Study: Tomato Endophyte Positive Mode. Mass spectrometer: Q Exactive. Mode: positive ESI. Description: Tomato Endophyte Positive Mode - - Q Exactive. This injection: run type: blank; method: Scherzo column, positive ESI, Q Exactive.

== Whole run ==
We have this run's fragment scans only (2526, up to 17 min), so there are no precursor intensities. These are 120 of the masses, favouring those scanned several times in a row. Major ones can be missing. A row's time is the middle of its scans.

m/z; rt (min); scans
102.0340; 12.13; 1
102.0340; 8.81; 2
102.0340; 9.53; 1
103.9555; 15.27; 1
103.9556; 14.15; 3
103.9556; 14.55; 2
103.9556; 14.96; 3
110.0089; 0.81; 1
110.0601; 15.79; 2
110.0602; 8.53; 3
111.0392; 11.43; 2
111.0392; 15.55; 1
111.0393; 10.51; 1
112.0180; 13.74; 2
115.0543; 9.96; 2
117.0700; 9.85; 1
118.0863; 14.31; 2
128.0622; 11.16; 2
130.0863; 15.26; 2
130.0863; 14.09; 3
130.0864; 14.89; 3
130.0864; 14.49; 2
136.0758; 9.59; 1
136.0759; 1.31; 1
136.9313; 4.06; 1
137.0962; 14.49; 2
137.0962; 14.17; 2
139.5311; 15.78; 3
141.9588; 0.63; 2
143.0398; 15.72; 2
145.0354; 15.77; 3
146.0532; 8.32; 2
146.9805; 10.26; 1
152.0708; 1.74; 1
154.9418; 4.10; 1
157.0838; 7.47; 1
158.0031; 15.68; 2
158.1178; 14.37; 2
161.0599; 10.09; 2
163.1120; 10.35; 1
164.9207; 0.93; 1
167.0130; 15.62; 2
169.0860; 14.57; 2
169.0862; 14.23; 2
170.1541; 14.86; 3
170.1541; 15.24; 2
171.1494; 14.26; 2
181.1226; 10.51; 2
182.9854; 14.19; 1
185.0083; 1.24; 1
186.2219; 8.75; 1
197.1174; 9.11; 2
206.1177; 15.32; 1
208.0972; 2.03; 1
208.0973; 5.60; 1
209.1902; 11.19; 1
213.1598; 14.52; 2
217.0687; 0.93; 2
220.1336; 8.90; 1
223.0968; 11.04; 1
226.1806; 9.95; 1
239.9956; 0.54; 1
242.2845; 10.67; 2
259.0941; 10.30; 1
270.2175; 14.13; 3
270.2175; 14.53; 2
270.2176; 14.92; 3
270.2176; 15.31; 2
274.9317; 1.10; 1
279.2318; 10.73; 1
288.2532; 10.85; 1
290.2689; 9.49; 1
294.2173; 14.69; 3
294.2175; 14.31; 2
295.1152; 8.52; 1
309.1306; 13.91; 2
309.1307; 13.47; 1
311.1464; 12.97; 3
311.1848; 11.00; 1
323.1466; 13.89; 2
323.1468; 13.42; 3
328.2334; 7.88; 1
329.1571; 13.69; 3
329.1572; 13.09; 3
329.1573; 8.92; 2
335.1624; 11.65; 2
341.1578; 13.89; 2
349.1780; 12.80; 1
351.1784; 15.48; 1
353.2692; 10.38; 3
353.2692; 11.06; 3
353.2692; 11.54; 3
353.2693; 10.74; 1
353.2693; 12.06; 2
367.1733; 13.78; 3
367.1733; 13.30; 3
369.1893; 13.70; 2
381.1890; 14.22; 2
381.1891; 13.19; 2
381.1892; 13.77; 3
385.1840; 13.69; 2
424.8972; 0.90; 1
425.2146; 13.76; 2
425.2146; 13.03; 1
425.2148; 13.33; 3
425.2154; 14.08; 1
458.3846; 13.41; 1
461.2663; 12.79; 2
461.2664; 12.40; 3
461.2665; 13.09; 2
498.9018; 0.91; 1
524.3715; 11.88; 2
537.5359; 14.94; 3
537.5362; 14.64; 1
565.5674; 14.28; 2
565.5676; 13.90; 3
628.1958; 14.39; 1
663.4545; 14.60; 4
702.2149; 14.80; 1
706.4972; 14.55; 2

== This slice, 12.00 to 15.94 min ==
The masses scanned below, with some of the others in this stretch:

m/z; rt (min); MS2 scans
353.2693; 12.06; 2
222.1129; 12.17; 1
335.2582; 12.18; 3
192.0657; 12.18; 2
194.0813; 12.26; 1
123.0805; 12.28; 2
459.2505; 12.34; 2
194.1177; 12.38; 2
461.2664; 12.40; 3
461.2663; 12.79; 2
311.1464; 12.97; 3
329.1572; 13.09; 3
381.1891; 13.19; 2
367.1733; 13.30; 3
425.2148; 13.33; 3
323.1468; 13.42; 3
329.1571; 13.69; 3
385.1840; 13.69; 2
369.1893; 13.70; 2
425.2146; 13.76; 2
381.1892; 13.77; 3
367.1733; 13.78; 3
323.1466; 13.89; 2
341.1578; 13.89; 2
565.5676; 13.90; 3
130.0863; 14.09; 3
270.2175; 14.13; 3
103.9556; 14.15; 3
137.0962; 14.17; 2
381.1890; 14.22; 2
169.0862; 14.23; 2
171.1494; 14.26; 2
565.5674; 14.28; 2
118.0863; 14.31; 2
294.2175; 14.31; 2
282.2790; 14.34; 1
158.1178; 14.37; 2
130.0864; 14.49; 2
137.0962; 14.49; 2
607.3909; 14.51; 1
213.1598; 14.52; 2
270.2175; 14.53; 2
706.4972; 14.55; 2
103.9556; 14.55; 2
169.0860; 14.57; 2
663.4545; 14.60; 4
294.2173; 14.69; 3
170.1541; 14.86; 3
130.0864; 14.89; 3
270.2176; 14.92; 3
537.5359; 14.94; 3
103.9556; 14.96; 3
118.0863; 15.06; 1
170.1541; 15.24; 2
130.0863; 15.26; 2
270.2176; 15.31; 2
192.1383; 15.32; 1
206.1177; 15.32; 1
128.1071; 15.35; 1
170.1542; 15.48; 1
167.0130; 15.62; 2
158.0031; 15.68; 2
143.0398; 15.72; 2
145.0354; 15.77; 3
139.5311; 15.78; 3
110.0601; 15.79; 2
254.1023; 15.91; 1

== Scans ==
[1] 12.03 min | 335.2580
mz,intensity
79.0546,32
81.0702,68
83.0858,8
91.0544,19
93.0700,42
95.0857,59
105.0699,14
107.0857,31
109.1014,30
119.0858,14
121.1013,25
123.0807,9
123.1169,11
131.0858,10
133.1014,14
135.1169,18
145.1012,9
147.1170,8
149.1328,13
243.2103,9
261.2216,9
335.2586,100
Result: Composition C21H35O3+; not identified further. (p = 1.00).
Annotated peaks: 79.0546 = C6H7+; 81.0702 = C6H9+; 83.0858 = C6H11+; 91.0544 = C7H7+; 93.0700 = C7H9+; 95.0857 = C7H11+; 105.0699 = C8H9+; 107.0857 = C8H11+; 109.1014 = C8H13+; 119.0858 = C9H11+; 121.1013 = C9H13+; 123.0807 = C8H11O+; 123.1169 = C9H15+; 131.0858 = C10H11+; 133.1014 = C10H13+; 135.1169 = C10H15+; 145.1012 = C11H13+; 147.1170 = C11H15+; 149.1328 = C11H17+; 243.2103 = C18H27+ (loss of C3H8O3); 261.2216 = C18H29O+ (loss of C3H6O2); 335.2586 = C21H35O3+ (precursor)

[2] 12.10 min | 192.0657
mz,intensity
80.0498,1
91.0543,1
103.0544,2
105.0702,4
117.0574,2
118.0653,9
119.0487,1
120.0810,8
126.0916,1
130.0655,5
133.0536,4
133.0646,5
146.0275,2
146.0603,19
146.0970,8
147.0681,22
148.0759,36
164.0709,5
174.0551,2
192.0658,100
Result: C10H10NO3+; most likely C10H9NO3 as [M+H]+. No structure assigned. (p = 0.94).
Annotated peaks: 80.0498 = C5H6N+; 103.0544 = C8H7+ (loss of C2H3NO3); 105.0702 = C8H9+ (loss of C2HNO3); 118.0653 = C8H8N+ (loss of C2H2O3); 120.0810 = C8H10N+ (loss of C2O3); 130.0655 = C9H8N+ (loss of CH2O3); 133.0646 = C9H9O+ (loss of CHNO2); 146.0603 = C9H8NO+ (loss of CH2O2); 147.0681 = C9H9NO+•; 148.0759 = C9H10NO+ (loss of CO2); 164.0709 = C9H10NO2+ (loss of CO); 174.0551 = C10H8NO2+ (loss of H2O); 192.0658 = C10H10NO3+ (precursor)

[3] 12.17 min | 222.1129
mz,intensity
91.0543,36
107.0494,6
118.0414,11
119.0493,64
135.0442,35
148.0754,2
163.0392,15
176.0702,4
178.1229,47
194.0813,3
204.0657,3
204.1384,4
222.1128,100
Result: Composition C12H16NO3+; not identified further. (p = 1.00).
Annotated peaks: 91.0543 = C7H7+; 107.0494 = C7H7O+; 118.0414 = C8H6O+•; 119.0493 = C8H7O+; 135.0442 = C8H7O2+ (loss of C4H9NO); 163.0392 = C9H7O3+ (loss of C3H9N); 176.0702 = C10H10NO2+ (loss of C2H6O); 178.1229 = C11H16NO+ (loss of CO2); 194.0813 = C10H12NO3+ (loss of C2H4); 222.1128 = C12H16NO3+ (precursor)

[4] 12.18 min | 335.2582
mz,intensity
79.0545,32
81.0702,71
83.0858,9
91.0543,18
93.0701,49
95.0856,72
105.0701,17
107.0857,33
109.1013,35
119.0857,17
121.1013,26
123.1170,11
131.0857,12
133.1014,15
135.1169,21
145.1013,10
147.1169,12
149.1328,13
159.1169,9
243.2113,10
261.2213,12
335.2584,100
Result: Composition C21H35O3+; not identified further. (p = 1.00).
Annotated peaks: 79.0545 = C6H7+; 81.0702 = C6H9+; 83.0858 = C6H11+; 91.0543 = C7H7+; 93.0701 = C7H9+; 95.0856 = C7H11+; 105.0701 = C8H9+; 107.0857 = C8H11+; 109.1013 = C8H13+; 119.0857 = C9H11+; 121.1013 = C9H13+; 123.1170 = C9H15+; 131.0857 = C10H11+; 133.1014 = C10H13+; 135.1169 = C10H15+; 145.1013 = C11H13+; 147.1169 = C11H15+; 149.1328 = C11H17+; 159.1169 = C12H15+; 243.2113 = C18H27+ (loss of C3H8O3); 261.2213 = C18H29O+ (loss of C3H6O2); 335.2584 = C21H35O3+ (precursor)

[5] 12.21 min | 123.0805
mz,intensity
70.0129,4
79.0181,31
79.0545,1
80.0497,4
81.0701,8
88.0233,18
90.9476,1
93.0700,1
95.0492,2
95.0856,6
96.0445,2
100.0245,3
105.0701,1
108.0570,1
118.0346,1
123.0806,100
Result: C8H11O+; most likely C8H10O as [M+H]+. No structure assigned. (p = 0.99).
Possible structures for C8H10O [M+H]+ (probability): 4-Ethylphenol, CCc1ccc(O)cc1 (0.13); 1-Phenylethanol, CC(O)c1ccccc1 (0.05); 2-Methylbenzyl alcohol, Cc1ccccc1CO (0.04); 2,6-Xylenol, Cc1cccc(C)c1O (0.03); other (0.75)
Annotated peaks: 79.0181 = C5H3O+ (loss of C3H8); 79.0545 = C6H7+ (loss of C2H4O); 81.0701 = C6H9+ (loss of C2H2O); 95.0492 = C6H7O+ (loss of C2H4); 95.0856 = C7H11+ (loss of CO); 105.0701 = C8H9+ (loss of H2O); 123.0806 = C8H11O+ (precursor)

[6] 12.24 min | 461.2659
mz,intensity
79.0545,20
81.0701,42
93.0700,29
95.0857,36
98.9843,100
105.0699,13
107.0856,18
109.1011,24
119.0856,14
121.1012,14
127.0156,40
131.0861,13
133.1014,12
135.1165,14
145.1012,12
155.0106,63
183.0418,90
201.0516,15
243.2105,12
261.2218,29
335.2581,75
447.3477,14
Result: C23H42O7P+; most likely C23H41O7P as [M+H]+. No structure assigned. (p = 0.99). Likely class: Glycerophospholipids.
Possible structures for C23H41O7P [M+H]+ (probability): CCC=CCC=CCC=CCCCCCCCC(=O)OCC(O)COP(=O)(O)OCC (0.43); CCC=CCC=CCC=CCCCCCCCC(=O)OC(CO)COP(=O)(O)OCC (in silico) (0.04); other (0.53)
Annotated peaks: 79.0545 = C6H7+; 81.0701 = C6H9+; 93.0700 = C7H9+; 95.0857 = C7H11+; 98.9843 = H4O4P+; 105.0699 = C8H9+; 107.0856 = C8H11+; 109.1011 = C8H13+; 119.0856 = C9H11+; 121.1012 = C9H13+; 127.0156 = C2H8O4P+; 131.0861 = C10H11+; 133.1014 = C10H13+; 135.1165 = C10H15+; 145.1012 = C11H13+; 155.0106 = C3H8O5P+; 183.0418 = C5H12O5P+; 201.0516 = C5H14O6P+; 243.2105 = C18H27+; 261.2218 = C18H29O+; 335.2581 = C21H35O3+

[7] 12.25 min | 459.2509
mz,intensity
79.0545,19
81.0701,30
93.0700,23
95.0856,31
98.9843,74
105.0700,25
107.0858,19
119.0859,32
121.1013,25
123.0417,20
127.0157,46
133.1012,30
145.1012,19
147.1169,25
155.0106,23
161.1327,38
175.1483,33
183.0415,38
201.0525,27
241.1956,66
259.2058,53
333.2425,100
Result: C23H40O7P+; most likely C23H39O7P as [M+H]+. No structure assigned. (p = 0.93).
Possible structures for C23H39O7P [M+H]+ (probability): CCC=CCC=CCC=CCC=CCCCCC(=O)OCC(O)COP(=O)(O)OCC (in silico) (0.15); CCC=CCC=CCC=CCC=CCCCCC(=O)OC(CO)COP(=O)(O)OCC (in silico) (0.03); other (0.82)
Annotated peaks: 79.0545 = C6H7+; 81.0701 = C6H9+; 93.0700 = C7H9+; 95.0856 = C7H11+; 98.9843 = H4O4P+; 105.0700 = C8H9+; 107.0858 = C8H11+; 119.0859 = C9H11+; 121.1013 = C9H13+; 127.0157 = C2H8O4P+; 133.1012 = C10H13+; 145.1012 = C11H13+; 147.1169 = C11H15+; 155.0106 = C3H8O5P+; 161.1327 = C12H17+; 175.1483 = C13H19+; 183.0415 = C5H12O5P+; 201.0525 = C5H14O6P+; 241.1956 = C18H25+; 259.2058 = C18H27O+; 333.2425 = C21H33O3+

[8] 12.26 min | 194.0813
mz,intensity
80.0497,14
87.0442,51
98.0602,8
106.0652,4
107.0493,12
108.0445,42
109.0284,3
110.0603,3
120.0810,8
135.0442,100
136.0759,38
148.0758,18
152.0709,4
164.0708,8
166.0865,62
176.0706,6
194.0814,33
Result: Composition C10H12NO3+; not identified further. (p = 0.99).
Annotated peaks: 80.0497 = C5H6N+; 87.0442 = C4H7O2+; 98.0602 = C5H8NO+ (loss of C5H4O2); 107.0493 = C7H7O+ (loss of C3H5NO2); 108.0445 = C6H6NO+ (loss of C4H6O2); 120.0810 = C8H10N+ (loss of C2H2O3); 135.0442 = C8H7O2+ (loss of C2H5NO); 136.0759 = C8H10NO+ (loss of C2H2O2); 148.0758 = C9H10NO+ (loss of CH2O2); 164.0708 = C9H10NO2+ (loss of CH2O); 166.0865 = C9H12NO2+ (loss of CO); 176.0706 = C10H10NO2+ (loss of H2O); 194.0814 = C10H12NO3+ (precursor)

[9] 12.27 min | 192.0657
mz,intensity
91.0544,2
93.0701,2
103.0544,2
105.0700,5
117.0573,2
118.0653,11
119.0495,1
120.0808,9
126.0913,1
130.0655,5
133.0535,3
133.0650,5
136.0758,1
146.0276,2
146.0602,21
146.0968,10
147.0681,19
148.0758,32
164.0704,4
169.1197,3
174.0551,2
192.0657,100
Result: C10H10NO3+; most likely C10H9NO3 as [M+H]+. No structure assigned. (p = 0.93).
Annotated peaks: 91.0544 = C7H7+; 93.0701 = C7H9+ (loss of C3HNO3); 103.0544 = C8H7+ (loss of C2H3NO3); 105.0700 = C8H9+ (loss of C2HNO3); 118.0653 = C8H8N+ (loss of C2H2O3); 120.0808 = C8H10N+ (loss of C2O3); 130.0655 = C9H8N+ (loss of CH2O3); 133.0650 = C9H9O+ (loss of CHNO2); 146.0602 = C9H8NO+ (loss of CH2O2); 147.0681 = C9H9NO+•; 148.0758 = C9H10NO+ (loss of CO2); 164.0704 = C9H10NO2+ (loss of CO); 174.0551 = C10H8NO2+ (loss of H2O); 192.0657 = C10H10NO3+ (precursor)

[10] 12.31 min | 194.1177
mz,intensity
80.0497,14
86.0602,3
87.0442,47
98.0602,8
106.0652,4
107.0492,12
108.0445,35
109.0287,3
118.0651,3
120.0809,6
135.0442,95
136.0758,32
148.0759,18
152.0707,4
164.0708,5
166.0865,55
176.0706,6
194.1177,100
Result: C11H16NO2+; most likely C11H15NO2 as [M+H]+. No structure assigned. (p = 0.85).
Possible structures (probability): isoproterenol, CC(C)NCC(O)c1ccc(O)c(O)c1 as [M+H-H2O]+ (0.05); 2-phenyl-2-(propylamino)acetic acid, CCCNC(C(=O)O)c1ccccc1 as [M+H]+ (0.05); 2-phenyl-2-(propan-2-ylamino)acetic acid, CC(C)NC(C(=O)O)c1ccccc1 as [M+H]+ (0.03); other (0.87)
Annotated peaks: 80.0497 = C5H6N+; 87.0442 = C4H7O2+; 98.0602 = C5H8NO+ (loss of C6H8O); 107.0492 = C7H7O+ (loss of C4H9NO); 108.0445 = C6H6NO+ (loss of C5H10O); 120.0809 = C8H10N+ (loss of C3H6O2); 135.0442 = C8H7O2+ (loss of C3H9N); 136.0758 = C8H10NO+ (loss of C3H6O); 148.0759 = C9H10NO+ (loss of C2H6O); 152.0707 = C8H10NO2+ (loss of C3H6); 164.0708 = C9H10NO2+ (loss of C2H6); 166.0865 = C9H12NO2+ (loss of C2H4); 194.1177 = C11H16NO2+ (precursor)

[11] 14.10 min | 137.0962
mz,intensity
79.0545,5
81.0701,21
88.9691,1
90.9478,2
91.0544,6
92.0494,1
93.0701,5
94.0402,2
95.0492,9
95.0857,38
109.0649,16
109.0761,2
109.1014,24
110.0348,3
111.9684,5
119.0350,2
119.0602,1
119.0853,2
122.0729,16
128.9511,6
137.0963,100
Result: Composition C9H13O+; not identified further. (p = 1.00).
Possible structures for C9H12O [M+H]+ (probability): 4-Ethyl-2-methylphenol, CCc1ccc(O)c(C)c1 (0.05); 2-Ethyl-6-methylphenol, CCc1cccc(C)c1O (0.04); Cc1ccc(C(C)O)cc1 (0.04); 2-Ethyl-4-methylphenol, CCc1cc(C)ccc1O (0.03); other (0.84)
Annotated peaks: 79.0545 = C6H7+ (loss of C3H6O); 81.0701 = C6H9+ (loss of C3H4O); 91.0544 = C7H7+ (loss of C2H6O); 93.0701 = C7H9+ (loss of C2H4O); 95.0492 = C6H7O+ (loss of C3H6); 95.0857 = C7H11+ (loss of C2H2O); 109.0649 = C7H9O+ (loss of C2H4); 109.1014 = C8H13+ (loss of CO); 119.0853 = C9H11+ (loss of H2O); 122.0729 = C8H10O+•; 137.0963 = C9H13O+ (precursor)

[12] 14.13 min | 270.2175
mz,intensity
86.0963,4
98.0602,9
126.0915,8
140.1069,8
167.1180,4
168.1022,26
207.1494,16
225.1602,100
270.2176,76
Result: C14H28N3O2+; most likely C14H27N3O2 as [M+H]+. No structure assigned. (p = 0.90).
Annotated peaks: 98.0602 = C5H8NO+; 126.0915 = C7H12NO+; 140.1069 = C8H14NO+; 167.1180 = C9H15N2O+; 168.1022 = C9H14NO2+; 207.1494 = C12H19N2O+; 225.1602 = C12H21N2O2+ (loss of C2H7N); 270.2176 = C14H28N3O2+ (precursor)

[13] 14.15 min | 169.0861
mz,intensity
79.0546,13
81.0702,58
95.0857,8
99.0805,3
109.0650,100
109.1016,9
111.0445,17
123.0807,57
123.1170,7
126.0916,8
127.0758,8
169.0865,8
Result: C9H13O3+; most likely C9H12O3 as [M+H]+. No structure assigned. (p = 0.94).
Possible structures for C9H12O3 [M+H]+ (probability): 3-methyl-2-(3-oxobutyl)-2H-furan-5-one, CC(=O)CCC1OC(=O)C=C1C (0.40); 3,5-dimethyl-5-(2-oxopropyl)furan-2-one, CC(=O)CC1(C)C=C(C)C(=O)O1 (0.10); CC(=O)CCC1=C(C)COC1=O (in silico) (0.05); other (0.45)
Annotated peaks: 79.0546 = C6H7+ (loss of C3H6O3); 81.0702 = C6H9+ (loss of C3H4O3); 95.0857 = C7H11+ (loss of C2H2O3); 109.0650 = C7H9O+ (loss of C2H4O2); 111.0445 = C6H7O2+ (loss of C3H6O); 123.0807 = C8H11O+ (loss of CH2O2); 127.0758 = C7H11O2+ (loss of C2H2O); 169.0865 = C9H13O3+ (precursor)

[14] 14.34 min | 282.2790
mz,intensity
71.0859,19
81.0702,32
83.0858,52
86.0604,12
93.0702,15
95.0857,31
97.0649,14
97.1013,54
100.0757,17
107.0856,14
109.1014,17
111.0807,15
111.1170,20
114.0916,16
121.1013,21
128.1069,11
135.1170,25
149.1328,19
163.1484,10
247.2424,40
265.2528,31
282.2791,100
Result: Composition C18H36NO+; not identified further. (p = 1.00). Likely class: Fatty Acyls. Possibly formed in the source.
Annotated peaks: 71.0859 = C5H11+; 81.0702 = C6H9+; 83.0858 = C6H11+; 86.0604 = C4H8NO+; 93.0702 = C7H9+; 95.0857 = C7H11+; 97.0649 = C6H9O+; 97.1013 = C7H13+; 100.0757 = C5H10NO+; 107.0856 = C8H11+; 109.1014 = C8H13+; 111.0807 = C7H11O+; 111.1170 = C8H15+; 114.0916 = C6H12NO+; 121.1013 = C9H13+; 128.1069 = C7H14NO+; 135.1170 = C10H15+; 149.1328 = C11H17+; 247.2424 = C18H31+ (loss of H2O + NH3); 265.2528 = C18H33O+ (loss of NH3); 282.2791 = C18H36NO+ (precursor)

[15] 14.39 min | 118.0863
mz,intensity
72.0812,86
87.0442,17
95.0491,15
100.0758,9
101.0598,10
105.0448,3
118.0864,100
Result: Composition C5H12NO2+; not identified further. (p = 1.00).
Annotated peaks: 72.0812 = C4H10N+ (loss of CH2O2); 87.0442 = C4H7O2+ (loss of CH5N); 100.0758 = C5H10NO+ (loss of H2O); 101.0598 = C5H9O2+ (loss of NH3); 118.0864 = C5H12NO2+ (precursor)

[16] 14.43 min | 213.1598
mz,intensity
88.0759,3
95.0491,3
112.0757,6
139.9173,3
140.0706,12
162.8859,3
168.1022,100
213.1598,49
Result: C11H21N2O2+; most likely C11H20N2O2 as [M+H]+. No structure assigned. (p = 0.97).
Annotated peaks: 112.0757 = C6H10NO+; 140.0706 = C7H10NO2+ (loss of C4H11N); 168.1022 = C9H14NO2+ (loss of C2H7N); 213.1598 = C11H21N2O2+ (precursor)

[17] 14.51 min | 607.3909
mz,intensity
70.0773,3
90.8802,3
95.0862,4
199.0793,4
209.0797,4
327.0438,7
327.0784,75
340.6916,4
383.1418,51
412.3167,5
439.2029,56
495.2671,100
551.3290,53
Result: C38H56O4P+; most likely C38H55O4P as [M+H]+. No structure assigned. (p = 0.96).
Possible structures for C38H55O4P [M+H]+ (probability): CC(C)(C)c1ccc(OP(=O)(Oc2ccc(C(C)(C)C)cc2C(C)(C)C)Oc2ccc(C(C)(C)C)cc2C(C)(C)C)cc1 (in silico) (0.15); (2-tert-butylphenyl) bis(2,4-ditert-butylphenyl) phosphate, CC(C)(C)c1ccc(OP(=O)(Oc2ccccc2C(C)(C)C)Oc2ccc(C(C)(C)C)cc2C(C)(C)C)c(C(C)(C)C)c1 (0.14); other (0.71)
Annotated peaks: 327.0784 = C18H16O4P+; 383.1418 = C22H24O4P+; 439.2029 = C26H32O4P+; 495.2671 = C30H40O4P+; 551.3290 = C34H48O4P+ (loss of C4H8)

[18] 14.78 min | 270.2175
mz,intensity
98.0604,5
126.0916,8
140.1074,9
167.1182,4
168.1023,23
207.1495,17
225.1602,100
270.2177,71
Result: C14H28N3O2+; most likely C14H27N3O2 as [M+H]+. No structure assigned. (p = 0.90).
Annotated peaks: 98.0604 = C5H8NO+; 126.0916 = C7H12NO+; 140.1074 = C8H14NO+; 167.1182 = C9H15N2O+; 168.1023 = C9H14NO2+; 207.1495 = C12H19N2O+; 225.1602 = C12H21N2O2+ (loss of C2H7N); 270.2177 = C14H28N3O2+ (precursor)

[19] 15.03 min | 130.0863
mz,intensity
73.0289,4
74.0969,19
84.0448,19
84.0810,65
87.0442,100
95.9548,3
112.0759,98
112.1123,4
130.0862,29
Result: C6H12NO2+; most likely C6H11NO2 as [M+H]+. No structure assigned. (p = 0.92).
Annotated peaks: 74.0969 = C4H12N+ (loss of C2O2); 84.0448 = C4H6NO+ (loss of C2H6O); 84.0810 = C5H10N+ (loss of CH2O2); 87.0442 = C4H7O2+ (loss of C2H5N); 112.0759 = C6H10NO+ (loss of H2O); 130.0862 = C6H12NO2+ (precursor)

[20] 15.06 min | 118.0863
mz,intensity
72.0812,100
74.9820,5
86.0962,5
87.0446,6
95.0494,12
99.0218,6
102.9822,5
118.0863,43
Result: Composition C5H12NO2+; not identified further. (p = 1.00).
Annotated peaks: 72.0812 = C4H10N+ (loss of CH2O2); 87.0446 = C4H7O2+ (loss of CH5N); 118.0863 = C5H12NO2+ (precursor)

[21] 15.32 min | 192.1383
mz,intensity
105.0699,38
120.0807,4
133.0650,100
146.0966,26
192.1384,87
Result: Composition C12H18NO+; not identified further. (p = 1.00).
Annotated peaks: 105.0699 = C8H9+ (loss of C4H9NO); 133.0650 = C9H9O+ (loss of C3H9N); 146.0966 = C10H12N+ (loss of C2H6O); 192.1384 = C12H18NO+ (precursor)

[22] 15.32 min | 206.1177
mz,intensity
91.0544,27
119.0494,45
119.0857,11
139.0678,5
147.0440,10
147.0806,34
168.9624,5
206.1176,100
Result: Composition C12H16NO2+; not identified further. (p = 1.00).
Annotated peaks: 91.0544 = C7H7+; 119.0494 = C8H7O+ (loss of C4H9NO); 119.0857 = C9H11+ (loss of C3H5NO2); 147.0440 = C9H7O2+ (loss of C3H9N); 147.0806 = C10H11O+ (loss of C2H5NO); 206.1176 = C12H16NO2+ (precursor)

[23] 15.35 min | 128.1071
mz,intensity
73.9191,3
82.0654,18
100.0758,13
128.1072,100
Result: C7H14NO+; most likely C7H13NO as [M+H]+. No structure assigned. (p = 0.92).
Annotated peaks: 82.0654 = C5H8N+ (loss of C2H6O); 100.0758 = C5H10NO+ (loss of C2H4); 128.1072 = C7H14NO+ (precursor)

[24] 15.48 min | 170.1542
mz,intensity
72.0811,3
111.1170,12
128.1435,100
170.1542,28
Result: C10H20NO+; most likely C10H19NO as [M+H]+. No structure assigned. (p = 0.93).
Annotated peaks: 111.1170 = C8H15+ (loss of C2H5NO); 128.1435 = C8H18N+ (loss of C2H2O); 170.1542 = C10H20NO+ (precursor)

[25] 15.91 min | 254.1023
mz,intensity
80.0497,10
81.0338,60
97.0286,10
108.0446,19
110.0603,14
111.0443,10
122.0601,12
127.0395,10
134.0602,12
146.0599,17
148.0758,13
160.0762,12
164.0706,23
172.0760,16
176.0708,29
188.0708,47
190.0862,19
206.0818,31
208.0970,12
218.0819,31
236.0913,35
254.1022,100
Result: Composition C12H16NO5+; not identified further. (p = 0.99).
Possible structures for C12H15NO5 [M+H]+ (probability): O=Cc1ccc2n1CC1(CC(O)C(CO)O1)OC2 (0.16); O=Cc1ccc2n1CC1(CC(O)C(O)CO1)OC2 (0.15); O=Cc1ccc2n1CC1(CC2)OC(O)C(CO)O1 (0.05); other (0.64)
Annotated peaks: 80.0497 = C5H6N+; 81.0338 = C5H5O+; 97.0286 = C5H5O2+; 108.0446 = C6H6NO+; 110.0603 = C6H8NO+; 111.0443 = C6H7O2+; 122.0601 = C7H8NO+; 127.0395 = C6H7O3+; 134.0602 = C8H8NO+; 146.0599 = C9H8NO+; 148.0758 = C9H10NO+; 160.0762 = C10H10NO+ (loss of C2H6O4); 164.0706 = C9H10NO2+ (loss of C3H6O3); 172.0760 = C11H10NO+; 176.0708 = C10H10NO2+ (loss of C2H6O3); 188.0708 = C11H10NO2+; 190.0862 = C11H12NO2+ (loss of CH2O2 + H2O); 206.0818 = C11H12NO3+ (loss of CH4O2); 208.0970 = C11H14NO3+ (loss of CH2O2); 218.0819 = C12H12NO3+ (loss of 2 H2O); 236.0913 = C12H14NO4+ (loss of H2O); 254.1022 = C12H16NO5+ (precursor)

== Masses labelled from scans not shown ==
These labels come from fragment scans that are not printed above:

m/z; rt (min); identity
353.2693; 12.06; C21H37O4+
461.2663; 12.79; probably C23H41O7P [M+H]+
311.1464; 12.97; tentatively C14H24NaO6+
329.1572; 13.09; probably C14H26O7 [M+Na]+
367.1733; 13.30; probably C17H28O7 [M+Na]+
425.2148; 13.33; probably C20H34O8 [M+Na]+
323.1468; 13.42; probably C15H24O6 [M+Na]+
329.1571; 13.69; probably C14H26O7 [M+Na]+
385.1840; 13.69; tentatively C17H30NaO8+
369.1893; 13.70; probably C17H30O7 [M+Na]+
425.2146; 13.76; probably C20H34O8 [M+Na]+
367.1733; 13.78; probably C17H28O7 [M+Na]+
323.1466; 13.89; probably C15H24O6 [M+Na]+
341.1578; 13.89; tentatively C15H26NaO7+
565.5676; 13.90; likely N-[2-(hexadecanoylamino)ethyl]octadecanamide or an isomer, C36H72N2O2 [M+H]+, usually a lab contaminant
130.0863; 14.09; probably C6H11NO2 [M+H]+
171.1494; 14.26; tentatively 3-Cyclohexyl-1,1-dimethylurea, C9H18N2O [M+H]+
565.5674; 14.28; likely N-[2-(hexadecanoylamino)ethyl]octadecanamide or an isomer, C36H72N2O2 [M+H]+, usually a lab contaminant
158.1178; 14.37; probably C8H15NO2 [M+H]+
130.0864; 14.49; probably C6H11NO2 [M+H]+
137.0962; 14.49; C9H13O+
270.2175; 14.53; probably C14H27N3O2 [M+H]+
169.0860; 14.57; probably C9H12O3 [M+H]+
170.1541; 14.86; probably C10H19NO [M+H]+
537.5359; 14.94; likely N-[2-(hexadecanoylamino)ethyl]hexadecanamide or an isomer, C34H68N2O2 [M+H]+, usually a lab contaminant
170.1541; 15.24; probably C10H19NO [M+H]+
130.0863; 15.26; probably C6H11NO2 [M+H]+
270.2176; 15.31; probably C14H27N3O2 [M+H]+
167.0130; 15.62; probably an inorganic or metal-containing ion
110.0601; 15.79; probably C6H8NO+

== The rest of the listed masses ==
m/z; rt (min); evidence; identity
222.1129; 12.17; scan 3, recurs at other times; C12H16NO3+ (perhaps background, or a peak's tail)
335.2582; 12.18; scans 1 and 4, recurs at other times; C21H35O3+ (perhaps background, or a peak's tail)
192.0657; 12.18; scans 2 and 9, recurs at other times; probably C10H9NO3 [M+H]+ (perhaps background, or a peak's tail)
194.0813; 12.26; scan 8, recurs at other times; C10H12NO3+ (perhaps background, or a peak's tail)
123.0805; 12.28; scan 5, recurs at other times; probably C8H10O [M+H]+ (perhaps background, or a peak's tail)
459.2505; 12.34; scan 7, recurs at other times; probably C23H39O7P [M+H]+ (perhaps background, or a peak's tail)
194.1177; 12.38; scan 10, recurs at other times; probably C11H15NO2 [M+H]+ (perhaps background, or a peak's tail)
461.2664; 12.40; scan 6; probably C23H41O7P [M+H]+
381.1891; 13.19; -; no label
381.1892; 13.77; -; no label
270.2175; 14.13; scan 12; probably C14H27N3O2 [M+H]+
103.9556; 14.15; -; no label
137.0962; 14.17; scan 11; C9H13O+
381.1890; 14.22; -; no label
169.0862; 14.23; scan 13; probably C9H12O3 [M+H]+
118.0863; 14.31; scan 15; C5H12NO2+
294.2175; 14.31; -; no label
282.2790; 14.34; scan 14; C18H36NO+
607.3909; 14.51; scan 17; probably C38H55O4P [M+H]+
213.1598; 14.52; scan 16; probably C11H20N2O2 [M+H]+
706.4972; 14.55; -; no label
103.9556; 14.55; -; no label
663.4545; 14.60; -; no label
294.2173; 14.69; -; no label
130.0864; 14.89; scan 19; probably C6H11NO2 [M+H]+
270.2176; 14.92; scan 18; probably C14H27N3O2 [M+H]+
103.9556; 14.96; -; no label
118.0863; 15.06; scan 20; C5H12NO2+
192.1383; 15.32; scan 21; C12H18NO+
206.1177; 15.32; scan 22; C12H16NO2+
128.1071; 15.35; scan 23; probably C7H13NO [M+H]+
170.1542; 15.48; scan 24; probably C10H19NO [M+H]+
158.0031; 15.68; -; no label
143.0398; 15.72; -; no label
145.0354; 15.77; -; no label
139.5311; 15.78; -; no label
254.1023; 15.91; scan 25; C12H16NO5+